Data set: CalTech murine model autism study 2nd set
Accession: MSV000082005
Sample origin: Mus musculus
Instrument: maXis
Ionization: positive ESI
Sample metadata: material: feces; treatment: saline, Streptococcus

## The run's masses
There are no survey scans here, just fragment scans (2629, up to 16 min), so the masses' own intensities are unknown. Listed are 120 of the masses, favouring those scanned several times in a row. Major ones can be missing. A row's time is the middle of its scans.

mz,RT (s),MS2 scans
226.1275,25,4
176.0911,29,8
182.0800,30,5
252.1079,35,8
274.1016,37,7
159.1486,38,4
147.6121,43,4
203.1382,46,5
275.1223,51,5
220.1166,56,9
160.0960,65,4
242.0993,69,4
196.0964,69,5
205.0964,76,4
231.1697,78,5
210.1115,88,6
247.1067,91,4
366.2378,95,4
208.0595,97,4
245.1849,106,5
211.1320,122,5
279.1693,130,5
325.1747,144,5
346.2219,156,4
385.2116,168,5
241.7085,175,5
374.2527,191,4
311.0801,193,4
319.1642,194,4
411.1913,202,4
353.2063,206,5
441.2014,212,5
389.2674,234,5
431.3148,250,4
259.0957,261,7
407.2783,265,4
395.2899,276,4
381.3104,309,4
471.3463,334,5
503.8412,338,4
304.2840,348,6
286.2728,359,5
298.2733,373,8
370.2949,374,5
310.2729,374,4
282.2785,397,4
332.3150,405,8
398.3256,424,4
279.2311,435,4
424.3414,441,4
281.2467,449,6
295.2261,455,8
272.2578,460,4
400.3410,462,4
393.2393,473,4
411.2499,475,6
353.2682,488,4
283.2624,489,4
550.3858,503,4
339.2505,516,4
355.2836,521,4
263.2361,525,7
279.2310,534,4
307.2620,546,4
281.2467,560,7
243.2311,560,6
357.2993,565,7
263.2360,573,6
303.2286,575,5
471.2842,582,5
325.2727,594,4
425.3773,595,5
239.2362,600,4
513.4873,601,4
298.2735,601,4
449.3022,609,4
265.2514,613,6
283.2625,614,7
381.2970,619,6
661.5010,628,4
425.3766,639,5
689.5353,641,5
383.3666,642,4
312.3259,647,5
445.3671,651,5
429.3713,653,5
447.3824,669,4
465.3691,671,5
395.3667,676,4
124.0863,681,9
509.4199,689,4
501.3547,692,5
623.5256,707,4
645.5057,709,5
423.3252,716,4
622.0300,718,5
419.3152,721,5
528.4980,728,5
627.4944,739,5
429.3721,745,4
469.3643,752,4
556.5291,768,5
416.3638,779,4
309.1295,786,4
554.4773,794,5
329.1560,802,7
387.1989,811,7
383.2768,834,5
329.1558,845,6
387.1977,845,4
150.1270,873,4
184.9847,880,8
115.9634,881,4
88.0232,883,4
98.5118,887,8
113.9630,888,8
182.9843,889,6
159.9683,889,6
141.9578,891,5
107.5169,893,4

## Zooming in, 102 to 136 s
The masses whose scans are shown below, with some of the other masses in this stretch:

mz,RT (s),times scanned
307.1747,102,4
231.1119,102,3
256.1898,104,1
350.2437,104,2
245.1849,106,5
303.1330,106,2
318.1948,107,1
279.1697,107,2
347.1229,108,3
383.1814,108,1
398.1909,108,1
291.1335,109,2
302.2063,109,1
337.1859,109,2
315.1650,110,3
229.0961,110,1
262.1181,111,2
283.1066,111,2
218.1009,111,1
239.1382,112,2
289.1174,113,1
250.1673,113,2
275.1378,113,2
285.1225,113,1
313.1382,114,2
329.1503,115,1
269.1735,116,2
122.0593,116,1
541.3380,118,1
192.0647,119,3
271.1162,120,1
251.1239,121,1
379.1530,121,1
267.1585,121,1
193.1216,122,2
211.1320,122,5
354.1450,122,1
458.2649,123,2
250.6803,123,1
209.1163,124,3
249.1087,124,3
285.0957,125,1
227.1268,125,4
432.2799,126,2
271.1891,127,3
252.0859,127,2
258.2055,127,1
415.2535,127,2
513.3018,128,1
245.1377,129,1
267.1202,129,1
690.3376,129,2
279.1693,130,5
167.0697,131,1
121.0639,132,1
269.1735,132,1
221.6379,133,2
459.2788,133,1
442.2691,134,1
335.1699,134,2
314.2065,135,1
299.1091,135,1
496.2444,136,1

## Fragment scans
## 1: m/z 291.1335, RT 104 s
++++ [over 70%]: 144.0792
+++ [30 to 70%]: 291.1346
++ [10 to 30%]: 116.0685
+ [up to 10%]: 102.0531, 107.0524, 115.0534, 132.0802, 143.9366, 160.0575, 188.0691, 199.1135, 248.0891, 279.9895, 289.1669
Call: Best ion formula, uncertain: C15H19N2O4+.

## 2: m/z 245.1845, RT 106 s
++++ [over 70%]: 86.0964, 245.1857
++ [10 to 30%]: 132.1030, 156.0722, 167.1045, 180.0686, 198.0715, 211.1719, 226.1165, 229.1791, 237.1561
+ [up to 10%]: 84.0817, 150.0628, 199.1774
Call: The ion is C12H25N2O3+. This scan alone may not settle the call.

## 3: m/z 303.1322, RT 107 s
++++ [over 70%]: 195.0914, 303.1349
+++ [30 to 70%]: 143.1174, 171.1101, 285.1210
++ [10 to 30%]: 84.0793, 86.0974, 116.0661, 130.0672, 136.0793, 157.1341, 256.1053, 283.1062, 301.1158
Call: Mass differences fit H2O to 285.1210. Small ions: 143.1174 C7H15N2O+. No formula scored well. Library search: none.

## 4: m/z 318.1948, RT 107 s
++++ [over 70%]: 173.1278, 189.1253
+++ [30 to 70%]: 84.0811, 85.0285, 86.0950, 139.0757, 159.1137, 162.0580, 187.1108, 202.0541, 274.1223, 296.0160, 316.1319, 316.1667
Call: Small ions: 173.1278 C8H17N2O2+, 85.0285 C4H5O2+, 84.0811 C5H10N+. Possible markers: 84.0811 (lysine or pipecolate immonium). No formula scored well. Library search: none.

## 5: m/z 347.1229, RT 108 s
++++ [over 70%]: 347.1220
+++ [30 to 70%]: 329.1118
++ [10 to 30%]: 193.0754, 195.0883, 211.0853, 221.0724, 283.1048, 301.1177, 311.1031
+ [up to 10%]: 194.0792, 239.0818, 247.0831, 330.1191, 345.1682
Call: Ion C17H19N2O6+, likely [M+H]+ of C17H18N2O6; structure open.
Possible structures for C17H18N2O6 [M+H]+ (probability): 0.18 O=C(O)c1cc2c([nH]c3ccccc32)c(C(O)CC(O)C(O)CO)n1 (in silico) | 0.82 something else
Annotated peaks: 347.1220 C17H19N2O6+ precursor | 330.1191 C17H18N2O5+• | 329.1118 C17H17N2O5+ (loss of H2O) | 301.1177 C16H17N2O4+ (loss of CH2O2) | 283.1048 C13H17NO6+• | 247.0831 C13H13NO4+• | 239.0818 C14H11N2O2+ (loss of C3H8O4) | 211.0853 C13H11N2O+ (loss of C4H8O5) | 195.0883 C10H13NO3+• | 193.0754 C13H9N2+ (loss of C4H10O6)

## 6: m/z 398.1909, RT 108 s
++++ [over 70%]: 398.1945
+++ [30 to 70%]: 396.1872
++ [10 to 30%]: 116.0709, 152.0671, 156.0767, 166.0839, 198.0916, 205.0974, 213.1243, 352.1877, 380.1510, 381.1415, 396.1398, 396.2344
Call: Small ions: 116.0709 C5H10NO2+. No formula scored well. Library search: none.

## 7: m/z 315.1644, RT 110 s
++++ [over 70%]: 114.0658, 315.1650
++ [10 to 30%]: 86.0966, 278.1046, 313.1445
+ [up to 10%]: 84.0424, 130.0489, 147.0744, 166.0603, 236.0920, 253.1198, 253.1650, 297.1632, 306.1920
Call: Small ions: 130.0489 C5H8NO3+, 114.0658 C4H8N3O+, 86.0966 C5H12N+. Possible markers: 86.0966 (leucine or isoleucine immonium). No formula scored well. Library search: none.

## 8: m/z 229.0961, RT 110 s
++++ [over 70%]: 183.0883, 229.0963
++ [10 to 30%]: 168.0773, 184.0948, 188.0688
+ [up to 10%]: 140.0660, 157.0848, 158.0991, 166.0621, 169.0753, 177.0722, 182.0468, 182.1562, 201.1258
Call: Best ion formula, uncertain: C13H13N2O2+. This scan alone may not settle the call.

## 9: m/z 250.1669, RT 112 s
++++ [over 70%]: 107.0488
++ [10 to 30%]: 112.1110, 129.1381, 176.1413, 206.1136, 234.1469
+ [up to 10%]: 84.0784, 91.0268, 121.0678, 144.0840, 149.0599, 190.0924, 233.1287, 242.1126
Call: Small ions: 129.1381 C7H17N2+, 112.1110 C7H14N+. No formula scored well. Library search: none.

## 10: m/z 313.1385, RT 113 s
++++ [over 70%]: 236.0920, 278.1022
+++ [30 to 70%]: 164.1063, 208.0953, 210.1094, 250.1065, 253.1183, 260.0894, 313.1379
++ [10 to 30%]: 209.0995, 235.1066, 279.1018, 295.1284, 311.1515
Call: Best ion formula, uncertain: C14H21N2O6+.
Annotated peaks: 313.1379 C14H21N2O6+ precursor | 295.1284 C14H19N2O5+ (loss of H2O) | 278.1022 C14H16NO5+ (loss of H2O + NH3) | 253.1183 C12H17N2O4+ (loss of C2H4O2) | 250.1065 C13H16NO4+ (loss of CH5NO2) | 236.0920 C12H14NO4+ (loss of C2H7NO2) | 235.1066 C12H15N2O3+ (loss of C2H6O3) | 208.0953 C11H14NO3+ (loss of C3H7NO3) | 164.1063 C10H14NO+ (loss of C4H7NO5)

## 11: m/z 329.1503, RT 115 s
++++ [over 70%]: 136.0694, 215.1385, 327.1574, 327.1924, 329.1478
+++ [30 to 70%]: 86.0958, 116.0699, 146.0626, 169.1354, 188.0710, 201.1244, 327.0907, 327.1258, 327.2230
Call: Small ions: 116.0699 C5H10NO2+, 86.0958 C5H12N+. Possible markers: 86.0958 (leucine or isoleucine immonium). No formula scored well. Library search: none.

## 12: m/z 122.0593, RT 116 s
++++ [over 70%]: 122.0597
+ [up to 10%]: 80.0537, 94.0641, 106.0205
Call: Ion C7H8NO+, likely [M+H]+ of C7H7NO; structure open.

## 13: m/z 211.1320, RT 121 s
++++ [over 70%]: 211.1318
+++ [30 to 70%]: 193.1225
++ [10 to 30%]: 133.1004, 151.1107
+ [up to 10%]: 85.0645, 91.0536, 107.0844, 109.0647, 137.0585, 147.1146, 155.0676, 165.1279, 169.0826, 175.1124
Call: Formula C12H18O3, ion [M+H]+. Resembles Jasmonic acid (CCC=CCC1C(=O)CCC1CC(=O)O) but not peak for peak; possibly an isomer. Belongs to Lipids and lipid-like molecules > Fatty Acyls.
Annotated peaks: 211.1318 C12H19O3+ precursor | 193.1225 C12H17O2+ (loss of H2O) | 151.1107 C10H15O+ (loss of C2H4O2) | 137.0585 C8H9O2+ (loss of C4H10O) | 133.1004 C10H13+ (loss of C2H6O3) | 109.0647 C7H9O+ (loss of C5H10O2) | 107.0844 C8H11+ (loss of C4H8O3) | 91.0536 C7H7+ (loss of C5H12O3) | 85.0645 C5H9O+ (loss of C7H10O2)

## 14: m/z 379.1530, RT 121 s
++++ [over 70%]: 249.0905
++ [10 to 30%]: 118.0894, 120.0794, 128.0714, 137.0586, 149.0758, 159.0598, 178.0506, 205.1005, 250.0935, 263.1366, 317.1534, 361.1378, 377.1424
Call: No formula scored well. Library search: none.

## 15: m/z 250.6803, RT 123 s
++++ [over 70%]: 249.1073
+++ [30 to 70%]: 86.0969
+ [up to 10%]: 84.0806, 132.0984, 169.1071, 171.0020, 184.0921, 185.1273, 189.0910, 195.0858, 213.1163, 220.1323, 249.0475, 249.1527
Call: No formula scored well. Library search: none.

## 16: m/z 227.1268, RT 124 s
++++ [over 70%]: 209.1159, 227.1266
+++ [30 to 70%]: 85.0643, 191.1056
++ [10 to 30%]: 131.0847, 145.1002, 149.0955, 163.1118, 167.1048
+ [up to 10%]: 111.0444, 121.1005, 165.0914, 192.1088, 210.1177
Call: Formula C12H18O4, ion [M+H]+. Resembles 12-hydroxyjasmonic acid (O=C(O)CC1CCC(=O)C1CC=CCCO) but not peak for peak; possibly an isomer.
Annotated peaks: 227.1266 C12H19O4+ precursor | 209.1159 C12H17O3+ (loss of H2O) | 191.1056 C12H15O2+ (loss of 2 H2O) | 165.0914 C10H13O2+ (loss of C2H6O2) | 163.1118 C11H15O+ (loss of CH2O2 + H2O) | 149.0955 C10H13O+ (loss of C2H6O3) | 145.1002 C11H13+ | 131.0847 C10H11+ | 111.0444 C6H7O2+ (loss of C6H12O2) | 85.0643 C5H9O+ (loss of C7H10O3)

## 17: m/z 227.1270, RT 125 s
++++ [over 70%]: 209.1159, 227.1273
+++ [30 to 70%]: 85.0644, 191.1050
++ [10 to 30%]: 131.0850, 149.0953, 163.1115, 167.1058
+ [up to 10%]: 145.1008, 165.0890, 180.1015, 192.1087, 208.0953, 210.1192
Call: Tentative: 12-hydroxyjasmonic acid (C12H18O4, [M+H]+), O=C(O)CC1CCC(=O)C1CC=CCCO, or a close isomer.
Annotated peaks: 227.1273 C12H19O4+ precursor | 209.1159 C12H17O3+ (loss of H2O) | 191.1050 C12H15O2+ (loss of 2 H2O) | 167.1058 C10H15O2+ (loss of C2H4O2) | 163.1115 C11H15O+ (loss of CH2O2 + H2O) | 149.0953 C10H13O+ (loss of C2H6O3) | 145.1008 C11H13+ | 131.0850 C10H11+ | 85.0644 C5H9O+ (loss of C7H10O3)

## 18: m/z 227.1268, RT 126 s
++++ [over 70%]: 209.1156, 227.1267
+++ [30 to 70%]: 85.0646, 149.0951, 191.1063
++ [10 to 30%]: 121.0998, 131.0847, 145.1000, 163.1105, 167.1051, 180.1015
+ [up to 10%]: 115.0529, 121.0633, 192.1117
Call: The ion is C12H19O4+.
Annotated peaks: 227.1267 C12H19O4+ precursor | 209.1156 C12H17O3+ (loss of H2O) | 191.1063 C12H15O2+ (loss of 2 H2O) | 167.1051 C10H15O2+ (loss of C2H4O2) | 163.1105 C11H15O+ (loss of CH2O2 + H2O) | 149.0951 C10H13O+ (loss of C2H6O3) | 145.1000 C11H13+ | 131.0847 C10H11+ | 121.0998 C9H13+ (loss of C3H6O4) | 115.0529 C9H7+ | 85.0646 C5H9O+ (loss of C7H10O3)

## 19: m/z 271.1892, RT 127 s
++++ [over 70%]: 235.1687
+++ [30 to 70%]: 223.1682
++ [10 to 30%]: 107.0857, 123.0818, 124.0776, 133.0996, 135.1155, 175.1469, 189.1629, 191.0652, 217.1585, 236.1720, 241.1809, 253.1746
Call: The ion is C15H27O4+. Another ion of the same compound would help confirm this.
Annotated peaks: 235.1687 C15H23O2+ (loss of 2 H2O) | 223.1682 C14H23O2+ (loss of CH4O2) | 217.1585 C15H21O+ (loss of 3 H2O) | 189.1629 C14H21+ | 175.1469 C13H19+ | 135.1155 C10H15+ (loss of C5H12O4) | 107.0857 C8H11+ (loss of C7H16O4)

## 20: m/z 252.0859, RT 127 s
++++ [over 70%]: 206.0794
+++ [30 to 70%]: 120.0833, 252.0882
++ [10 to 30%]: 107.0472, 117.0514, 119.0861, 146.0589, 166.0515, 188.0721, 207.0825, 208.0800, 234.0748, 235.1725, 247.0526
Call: The ion is C12H14NO5+.

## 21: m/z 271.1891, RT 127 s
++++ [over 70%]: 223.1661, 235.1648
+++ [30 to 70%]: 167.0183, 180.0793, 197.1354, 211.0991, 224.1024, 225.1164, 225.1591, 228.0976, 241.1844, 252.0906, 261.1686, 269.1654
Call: The ion is C15H27O4+. This scan alone may not settle the call. Much of the strong signal is not assigned to this ion.

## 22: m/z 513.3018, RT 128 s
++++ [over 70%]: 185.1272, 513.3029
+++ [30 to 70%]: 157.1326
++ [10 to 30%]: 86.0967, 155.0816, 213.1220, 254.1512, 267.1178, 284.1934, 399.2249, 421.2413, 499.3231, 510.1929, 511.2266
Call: Small ions: 86.0967 C5H12N+. Possible markers: 86.0967 (leucine or isoleucine immonium). No formula scored well. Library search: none.

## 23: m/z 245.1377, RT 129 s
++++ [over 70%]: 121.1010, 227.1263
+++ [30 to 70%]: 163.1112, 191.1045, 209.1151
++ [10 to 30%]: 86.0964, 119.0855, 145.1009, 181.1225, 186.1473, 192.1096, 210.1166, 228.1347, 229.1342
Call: Mass differences fit H2O to 227.1263, CH2O2 + H2O to 181.1225. Small ions: 121.1010 C9H13+, 119.0855 C9H11+, 86.0964 C5H12N+. Possible markers: 86.0964 (leucine or isoleucine immonium). No formula scored well. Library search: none.

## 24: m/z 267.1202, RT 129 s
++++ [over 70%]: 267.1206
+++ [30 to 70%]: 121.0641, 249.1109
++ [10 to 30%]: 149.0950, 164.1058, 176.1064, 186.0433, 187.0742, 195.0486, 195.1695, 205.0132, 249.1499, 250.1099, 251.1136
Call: No formula scored well. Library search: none.

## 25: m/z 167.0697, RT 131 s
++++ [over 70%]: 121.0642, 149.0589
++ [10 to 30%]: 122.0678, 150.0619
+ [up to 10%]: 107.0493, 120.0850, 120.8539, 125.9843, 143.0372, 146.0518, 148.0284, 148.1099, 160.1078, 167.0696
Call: Ion C9H11O3+, likely [M+H]+ of C9H10O3; structure open.
Possible structures for C9H10O3 [M+H]+ (probability): 0.37 3-(3-Hydroxyphenyl)propionic acid, O=C(O)CCc1cccc(O)c1 | 0.18 3-(2-hydroxyphenyl)propanoate, O=C(O)CCc1ccccc1O | 0.09 3-Methoxyphenylacetic acid, COc1cccc(CC(=O)O)c1 | 0.04 COc1cccc(O)c1C(C)=O | 0.03 3-phenyllactic acid, O=C(O)C(O)Cc1ccccc1 | 0.29 something else
Annotated peaks: 167.0696 C9H11O3+ precursor | 149.0589 C9H9O2+ (loss of H2O) | 121.0642 C8H9O+ (loss of CH2O2) | 107.0493 C7H7O+ (loss of C2H4O2)

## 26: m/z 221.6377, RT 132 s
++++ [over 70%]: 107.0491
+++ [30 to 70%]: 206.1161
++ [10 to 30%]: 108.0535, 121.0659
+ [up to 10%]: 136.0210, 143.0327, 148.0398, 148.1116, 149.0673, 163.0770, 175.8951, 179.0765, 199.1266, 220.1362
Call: No formula scored well. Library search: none.

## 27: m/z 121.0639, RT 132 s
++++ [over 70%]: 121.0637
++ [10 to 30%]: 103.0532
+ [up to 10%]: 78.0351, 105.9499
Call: The ion is C8H9O+. This scan alone may not settle the call.

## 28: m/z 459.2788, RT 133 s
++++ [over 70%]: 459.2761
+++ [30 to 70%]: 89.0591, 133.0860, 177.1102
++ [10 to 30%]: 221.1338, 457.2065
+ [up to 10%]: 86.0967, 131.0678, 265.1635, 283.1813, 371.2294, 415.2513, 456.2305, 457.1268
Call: Small ions: 133.0860 C6H13O3+, 89.0591 C4H9O2+, 86.0967 C5H12N+. Possible markers: 133.0860 (polyethylene glycol unit), 89.0591 (polyethylene glycol unit), 86.0967 (leucine or isoleucine immonium). No formula scored well. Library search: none.

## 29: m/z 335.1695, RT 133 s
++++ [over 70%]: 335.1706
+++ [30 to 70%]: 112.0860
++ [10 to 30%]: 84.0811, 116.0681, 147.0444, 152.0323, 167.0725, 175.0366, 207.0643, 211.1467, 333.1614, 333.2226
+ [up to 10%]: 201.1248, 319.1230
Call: Small ions: 112.0860 C5H10N3+, 84.0811 C5H10N+. Possible markers: 84.0811 (lysine or pipecolate immonium). No formula scored well. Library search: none.

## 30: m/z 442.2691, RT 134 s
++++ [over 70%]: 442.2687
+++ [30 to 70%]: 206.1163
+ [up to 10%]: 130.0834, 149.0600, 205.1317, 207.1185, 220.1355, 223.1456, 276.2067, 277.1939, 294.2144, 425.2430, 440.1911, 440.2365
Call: Ion C25H36N3O4+, likely [M+H]+ of C25H35N3O4; structure open. Class: Phenols.
Possible structures for C25H35N3O4 [M+H]+ (probability): 0.11 NCCCCN(CCCNC(=O)CCc1ccc(O)cc1)C(=O)CCc1ccc(O)cc1 (in silico) | 0.05 O=C(CCc1ccc(O)cc1)NCCCCNCCCNC(=O)CCc1ccc(O)cc1 (in silico) | 0.84 something else
Annotated peaks: 442.2687 C25H36N3O4+ precursor | 425.2430 C25H33N2O4+ (loss of NH3) | 277.1939 C21H25+ (loss of C4H11N3O4) | 276.2067 C16H26N3O+ (loss of C9H10O3) | 206.1163 C12H16NO2+ | 205.1317 C12H17N2O+ | 149.0600 C9H9O2+

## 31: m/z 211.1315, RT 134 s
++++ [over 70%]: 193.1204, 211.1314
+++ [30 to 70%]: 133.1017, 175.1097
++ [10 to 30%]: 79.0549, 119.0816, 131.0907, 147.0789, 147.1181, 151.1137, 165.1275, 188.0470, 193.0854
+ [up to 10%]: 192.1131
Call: Best ion formula, uncertain: C12H19O3+.

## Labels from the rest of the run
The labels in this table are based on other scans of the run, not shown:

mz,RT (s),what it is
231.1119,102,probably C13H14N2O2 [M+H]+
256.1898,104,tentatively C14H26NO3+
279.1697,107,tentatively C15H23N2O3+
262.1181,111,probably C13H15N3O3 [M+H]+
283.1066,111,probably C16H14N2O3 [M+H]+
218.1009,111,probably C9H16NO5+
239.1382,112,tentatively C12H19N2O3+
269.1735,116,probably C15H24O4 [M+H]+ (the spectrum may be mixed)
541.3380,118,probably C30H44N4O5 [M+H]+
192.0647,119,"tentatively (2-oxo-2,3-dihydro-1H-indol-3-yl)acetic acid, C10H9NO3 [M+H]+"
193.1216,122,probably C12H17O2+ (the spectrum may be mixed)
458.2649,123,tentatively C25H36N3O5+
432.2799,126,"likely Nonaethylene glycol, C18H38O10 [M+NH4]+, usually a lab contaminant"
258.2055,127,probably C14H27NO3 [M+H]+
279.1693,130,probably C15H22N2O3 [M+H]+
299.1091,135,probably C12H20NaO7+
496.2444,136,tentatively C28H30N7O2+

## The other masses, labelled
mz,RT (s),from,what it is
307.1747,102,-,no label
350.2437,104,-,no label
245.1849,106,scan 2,probably C12H25N2O3+
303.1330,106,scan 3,no label
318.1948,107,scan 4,no label
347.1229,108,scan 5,probably C17H18N2O6 [M+H]+
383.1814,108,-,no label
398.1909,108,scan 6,no label
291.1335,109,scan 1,tentatively C15H19N2O4+
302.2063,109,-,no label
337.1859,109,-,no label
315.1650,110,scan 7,no label
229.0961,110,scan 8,tentatively C13H13N2O2+
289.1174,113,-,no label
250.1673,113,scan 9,no label
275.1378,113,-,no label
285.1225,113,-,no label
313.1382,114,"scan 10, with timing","tentatively C14H21N2O6+, though it may just be [M+2Na-H]+ of the molecule that gives 269.1735 (C15H24O4)"
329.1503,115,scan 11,no label
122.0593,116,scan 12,probably C7H7NO [M+H]+
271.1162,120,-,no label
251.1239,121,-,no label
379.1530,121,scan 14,no label
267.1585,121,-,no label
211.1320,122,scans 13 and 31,"tentatively Jasmonic acid or an isomer, C12H18O3 [M+H]+"
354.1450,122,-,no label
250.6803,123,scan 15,no label
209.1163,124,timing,probably [M+H-H2O]+ of the molecule that gives 227.1268 (tentatively 12-hydroxyjasmonic acid or an isomer)
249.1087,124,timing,probably [M+Na]+ of the molecule that gives 227.1268 (tentatively 12-hydroxyjasmonic acid or an isomer)
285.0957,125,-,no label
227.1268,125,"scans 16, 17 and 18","tentatively 12-hydroxyjasmonic acid or an isomer, C12H18O4 [M+H]+"
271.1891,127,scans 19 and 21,probably C15H27O4+
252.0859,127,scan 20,probably C12H14NO5+
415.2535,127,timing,"probably [M+H]+ of the molecule that gives 432.2799 (likely Nonaethylene glycol), usually a lab contaminant"
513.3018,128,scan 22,no label
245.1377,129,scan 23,no label
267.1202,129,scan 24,no label
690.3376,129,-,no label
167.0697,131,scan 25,probably C9H10O3 [M+H]+
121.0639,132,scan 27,probably C8H9O+
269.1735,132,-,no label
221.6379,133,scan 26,no label
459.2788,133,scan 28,no label
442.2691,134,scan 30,probably C25H35N3O4 [M+H]+
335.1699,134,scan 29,no label
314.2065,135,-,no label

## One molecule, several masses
- At 125 s, 3 masses probably come from one molecule, tentatively 12-hydroxyjasmonic acid or an isomer (C12H18O4): 227.1268 [M+H]+, 249.1087 [M+Na]+ and 209.1163 [M+H-H2O]+.
- At 126 s, 2 masses probably come from one molecule, likely Nonaethylene glycol (C18H38O10), usually a lab contaminant: 432.2799 [M+NH4]+ and 415.2535 [M+H]+.